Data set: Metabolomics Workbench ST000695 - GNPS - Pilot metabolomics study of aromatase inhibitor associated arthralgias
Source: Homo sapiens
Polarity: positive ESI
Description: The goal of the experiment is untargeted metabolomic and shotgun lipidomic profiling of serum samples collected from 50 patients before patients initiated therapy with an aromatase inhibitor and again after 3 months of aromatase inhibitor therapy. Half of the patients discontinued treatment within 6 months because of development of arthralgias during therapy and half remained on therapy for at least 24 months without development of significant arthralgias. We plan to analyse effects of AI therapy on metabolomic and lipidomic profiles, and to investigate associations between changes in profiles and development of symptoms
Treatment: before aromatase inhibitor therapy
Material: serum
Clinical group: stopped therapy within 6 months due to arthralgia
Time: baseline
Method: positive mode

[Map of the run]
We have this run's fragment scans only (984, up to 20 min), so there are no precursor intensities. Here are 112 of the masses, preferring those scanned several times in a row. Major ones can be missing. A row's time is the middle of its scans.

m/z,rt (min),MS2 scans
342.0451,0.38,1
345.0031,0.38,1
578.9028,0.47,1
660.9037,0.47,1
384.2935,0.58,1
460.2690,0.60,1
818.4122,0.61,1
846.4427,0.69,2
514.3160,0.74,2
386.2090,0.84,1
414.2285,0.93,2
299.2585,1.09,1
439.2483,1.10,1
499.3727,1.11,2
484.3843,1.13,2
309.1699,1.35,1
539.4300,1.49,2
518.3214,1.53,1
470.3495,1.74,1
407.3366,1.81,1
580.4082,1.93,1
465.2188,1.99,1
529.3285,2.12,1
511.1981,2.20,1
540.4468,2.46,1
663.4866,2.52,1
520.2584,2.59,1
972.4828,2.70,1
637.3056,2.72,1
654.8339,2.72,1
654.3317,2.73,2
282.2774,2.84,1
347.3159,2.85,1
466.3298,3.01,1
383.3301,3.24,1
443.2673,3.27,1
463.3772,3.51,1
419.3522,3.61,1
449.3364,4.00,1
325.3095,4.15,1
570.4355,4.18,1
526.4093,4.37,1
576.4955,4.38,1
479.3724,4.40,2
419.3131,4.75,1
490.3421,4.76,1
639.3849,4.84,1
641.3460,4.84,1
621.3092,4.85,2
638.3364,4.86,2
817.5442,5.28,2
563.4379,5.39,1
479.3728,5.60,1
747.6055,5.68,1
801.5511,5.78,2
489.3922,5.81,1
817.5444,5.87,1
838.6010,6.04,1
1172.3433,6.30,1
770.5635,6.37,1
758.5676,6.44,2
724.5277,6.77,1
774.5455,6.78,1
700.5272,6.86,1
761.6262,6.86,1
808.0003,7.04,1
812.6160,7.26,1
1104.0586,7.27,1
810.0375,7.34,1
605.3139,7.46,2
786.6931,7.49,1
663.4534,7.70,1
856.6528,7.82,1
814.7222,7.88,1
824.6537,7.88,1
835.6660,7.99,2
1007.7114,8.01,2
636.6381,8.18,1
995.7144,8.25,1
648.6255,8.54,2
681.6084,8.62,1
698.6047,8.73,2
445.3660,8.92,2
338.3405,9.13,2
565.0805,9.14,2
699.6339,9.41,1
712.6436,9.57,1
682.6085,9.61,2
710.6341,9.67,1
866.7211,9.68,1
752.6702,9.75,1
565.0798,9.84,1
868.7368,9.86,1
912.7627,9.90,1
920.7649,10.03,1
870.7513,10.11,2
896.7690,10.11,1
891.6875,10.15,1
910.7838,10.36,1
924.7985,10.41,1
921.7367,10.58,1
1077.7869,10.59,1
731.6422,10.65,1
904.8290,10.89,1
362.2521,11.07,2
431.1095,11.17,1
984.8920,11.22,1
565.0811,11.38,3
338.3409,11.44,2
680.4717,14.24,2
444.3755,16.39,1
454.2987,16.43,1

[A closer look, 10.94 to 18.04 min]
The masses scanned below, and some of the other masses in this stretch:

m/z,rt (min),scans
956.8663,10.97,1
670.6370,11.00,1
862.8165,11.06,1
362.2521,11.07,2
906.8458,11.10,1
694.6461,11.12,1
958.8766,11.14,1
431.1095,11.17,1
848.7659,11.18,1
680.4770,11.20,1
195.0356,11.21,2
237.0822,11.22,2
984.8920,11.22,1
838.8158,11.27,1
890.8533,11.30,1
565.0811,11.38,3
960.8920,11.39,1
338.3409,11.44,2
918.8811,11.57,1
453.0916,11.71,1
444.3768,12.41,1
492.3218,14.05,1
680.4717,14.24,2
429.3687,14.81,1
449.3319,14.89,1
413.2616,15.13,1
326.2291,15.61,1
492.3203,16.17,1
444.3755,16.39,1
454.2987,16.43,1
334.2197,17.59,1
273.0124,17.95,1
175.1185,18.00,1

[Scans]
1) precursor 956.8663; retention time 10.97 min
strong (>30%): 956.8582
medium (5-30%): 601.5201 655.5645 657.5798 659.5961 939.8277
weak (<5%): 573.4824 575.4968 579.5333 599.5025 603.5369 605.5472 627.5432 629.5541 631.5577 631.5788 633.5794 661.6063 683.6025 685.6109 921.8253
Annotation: Peaks explained: 659.5961 C43H79O4+, 657.5798 C43H77O4+. The ion is C61H114NO6+. Class: Glycerolipids.

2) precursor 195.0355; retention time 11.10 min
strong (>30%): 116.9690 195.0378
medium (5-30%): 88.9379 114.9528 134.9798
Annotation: Likely inorganic or metal-containing ion.

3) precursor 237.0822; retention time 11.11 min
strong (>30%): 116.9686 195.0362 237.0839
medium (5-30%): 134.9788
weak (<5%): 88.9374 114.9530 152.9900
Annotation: Likely inorganic or metal-containing ion.

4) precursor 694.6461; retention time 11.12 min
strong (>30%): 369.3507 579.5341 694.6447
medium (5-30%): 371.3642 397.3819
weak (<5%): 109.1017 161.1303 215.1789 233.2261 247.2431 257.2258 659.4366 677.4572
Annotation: Best ion formula, uncertain: C47H84NO2+. Class: Steroids and steroid derivatives.

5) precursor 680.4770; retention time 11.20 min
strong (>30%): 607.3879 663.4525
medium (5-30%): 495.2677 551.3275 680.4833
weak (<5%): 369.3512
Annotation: Losses from the precursor: NH3 to 663.4525. Fragments: 663.4525 C42H64O4P+, 607.3879 C38H56O4P+, 551.3275 C34H48O4P+, 495.2677 C30H40O4P+. Likely Tris(2,4-di-tert-butylphenyl)phosphate, CC(C)(C)c1ccc(OP(=O)(Oc2ccc(C(C)(C)C)cc2C(C)(C)C)Oc2ccc(C(C)(C)C)cc2C(C)(C)C)c(C(C)(C)C)c1 or a close isomer (C42H63O4P, [M+NH4]+). Class: Organic phosphoric acids and derivatives.
Structure candidates for C42H63O4P [M+NH4]+, most likely first:
  Tris(2,4-di-tert-butylphenyl)phosphate, CC(C)(C)c1ccc(OP(=O)(Oc2ccc(C(C)(C)C)cc2C(C)(C)C)Oc2ccc(C(C)(C)C)cc2C(C)(C)C)c(C(C)(C)C)c1 0.36
  tris(3,5-ditert-butylphenyl) phosphate, CC(C)(C)c1cc(OP(=O)(Oc2cc(C(C)(C)C)cc(C(C)(C)C)c2)Oc2cc(C(C)(C)C)cc(C(C)(C)C)c2)cc(C(C)(C)C)c1 0.04
  other 0.60

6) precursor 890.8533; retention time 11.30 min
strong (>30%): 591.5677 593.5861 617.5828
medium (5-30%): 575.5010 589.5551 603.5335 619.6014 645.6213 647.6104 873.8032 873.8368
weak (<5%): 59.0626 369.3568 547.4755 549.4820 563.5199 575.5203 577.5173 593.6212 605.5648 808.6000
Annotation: Best ion formula, uncertain: C57H112NO5+.

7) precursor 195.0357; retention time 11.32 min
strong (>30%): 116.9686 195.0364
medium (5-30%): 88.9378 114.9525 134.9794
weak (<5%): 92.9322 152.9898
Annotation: Likely inorganic or metal-containing ion.

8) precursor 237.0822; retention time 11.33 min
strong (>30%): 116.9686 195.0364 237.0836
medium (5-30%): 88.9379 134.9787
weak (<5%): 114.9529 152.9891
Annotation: Likely inorganic or metal-containing ion.

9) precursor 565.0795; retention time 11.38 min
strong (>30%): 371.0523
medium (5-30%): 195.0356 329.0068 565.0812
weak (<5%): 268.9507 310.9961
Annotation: Candidate ion formulas, none certain: C27H22N2O8PS+ 0.09. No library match.

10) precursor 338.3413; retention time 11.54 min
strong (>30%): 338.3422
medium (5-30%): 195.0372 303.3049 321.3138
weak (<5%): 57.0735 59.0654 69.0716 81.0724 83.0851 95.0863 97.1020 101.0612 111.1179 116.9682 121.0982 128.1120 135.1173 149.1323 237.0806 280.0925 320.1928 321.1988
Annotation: Losses from the precursor: H2O + NH3 to 303.3049. Likely the lipid FA 22:1 amide (C22H43NO, [M+H]+).

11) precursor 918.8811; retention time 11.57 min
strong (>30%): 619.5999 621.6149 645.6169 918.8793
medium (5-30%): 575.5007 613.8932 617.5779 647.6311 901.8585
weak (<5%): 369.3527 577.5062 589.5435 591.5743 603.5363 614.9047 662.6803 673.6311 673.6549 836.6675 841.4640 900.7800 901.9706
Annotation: Fragments: 645.6169 C43H81O3+, 621.6149 C41H81O3+. Best ion formula, uncertain: C59H116NO5+.

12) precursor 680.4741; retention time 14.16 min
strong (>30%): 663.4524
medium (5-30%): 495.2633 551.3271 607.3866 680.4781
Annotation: Losses from the precursor: NH3 to 663.4524. Likely Tris(2,4-di-tert-butylphenyl)phosphate, CC(C)(C)c1ccc(OP(=O)(Oc2ccc(C(C)(C)C)cc2C(C)(C)C)Oc2ccc(C(C)(C)C)cc2C(C)(C)C)c(C(C)(C)C)c1 or a close isomer (C42H63O4P, [M+NH4]+). Class: Organic phosphoric acids and derivatives.
Structure candidates for C42H63O4P [M+NH4]+, most likely first:
  Tris(2,4-di-tert-butylphenyl)phosphate, CC(C)(C)c1ccc(OP(=O)(Oc2ccc(C(C)(C)C)cc2C(C)(C)C)Oc2ccc(C(C)(C)C)cc2C(C)(C)C)c(C(C)(C)C)c1 0.36
  tris(3,5-ditert-butylphenyl) phosphate, CC(C)(C)c1cc(OP(=O)(Oc2cc(C(C)(C)C)cc(C(C)(C)C)c2)Oc2cc(C(C)(C)C)cc(C(C)(C)C)c2)cc(C(C)(C)C)c1 0.04
  other 0.60

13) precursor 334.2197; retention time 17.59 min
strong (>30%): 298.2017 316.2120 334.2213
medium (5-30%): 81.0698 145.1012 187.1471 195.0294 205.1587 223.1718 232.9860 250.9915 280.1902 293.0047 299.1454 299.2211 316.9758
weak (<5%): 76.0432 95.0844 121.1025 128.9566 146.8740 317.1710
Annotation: Losses from the precursor: 3 H2O to 280.1902. Small ions: 145.1012 C11H13+, 81.0698 C6H9+. No confident formula. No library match.

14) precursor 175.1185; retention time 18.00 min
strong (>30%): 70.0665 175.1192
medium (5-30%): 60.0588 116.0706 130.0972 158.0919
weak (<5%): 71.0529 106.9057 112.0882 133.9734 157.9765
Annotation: Neutral losses: H3N (ammonia) to 158.0919. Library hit: Arginine; C6H14N4O2; [M+H]+; NC(N)=NCCCC(N)C(=O)O. Belongs to Organic acids and derivatives / Carboxylic acids and derivatives.

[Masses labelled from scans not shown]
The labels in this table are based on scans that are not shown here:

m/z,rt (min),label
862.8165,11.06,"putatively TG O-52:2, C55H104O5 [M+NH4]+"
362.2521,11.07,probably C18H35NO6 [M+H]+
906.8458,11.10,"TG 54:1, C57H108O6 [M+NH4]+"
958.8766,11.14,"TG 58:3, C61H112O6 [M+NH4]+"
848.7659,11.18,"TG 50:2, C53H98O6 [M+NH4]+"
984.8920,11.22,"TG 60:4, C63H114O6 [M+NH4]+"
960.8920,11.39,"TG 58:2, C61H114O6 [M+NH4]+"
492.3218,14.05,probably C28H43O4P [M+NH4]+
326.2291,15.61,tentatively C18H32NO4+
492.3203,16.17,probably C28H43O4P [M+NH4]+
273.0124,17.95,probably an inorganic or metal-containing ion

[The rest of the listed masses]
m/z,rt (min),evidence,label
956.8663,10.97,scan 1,C61H114NO6+
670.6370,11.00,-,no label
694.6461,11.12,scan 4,tentatively C47H84NO2+
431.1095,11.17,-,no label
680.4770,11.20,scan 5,"likely Tris(2,4-di-tert-butylphenyl)phosphate or an isomer, C42H63O4P [M+NH4]+, usually a lab contaminant"
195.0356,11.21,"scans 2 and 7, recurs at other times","probably an inorganic or metal-containing ion (perhaps background, or a peak's tail)"
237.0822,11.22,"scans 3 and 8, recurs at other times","probably an inorganic or metal-containing ion (perhaps background, or a peak's tail)"
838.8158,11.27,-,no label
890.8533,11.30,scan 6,tentatively C57H112NO5+
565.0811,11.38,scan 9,no label
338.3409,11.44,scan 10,"likely FA 22:1 amide, C22H43NO [M+H]+, usually a lab contaminant"
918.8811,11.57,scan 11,tentatively C59H116NO5+
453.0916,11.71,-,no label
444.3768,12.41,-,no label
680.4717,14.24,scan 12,"likely Tris(2,4-di-tert-butylphenyl)phosphate or an isomer, C42H63O4P [M+NH4]+, usually a lab contaminant"
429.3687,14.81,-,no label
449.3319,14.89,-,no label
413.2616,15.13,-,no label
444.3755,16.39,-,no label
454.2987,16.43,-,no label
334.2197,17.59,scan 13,no label
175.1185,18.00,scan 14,"putatively Arginine, C6H14N4O2 [M+H]+"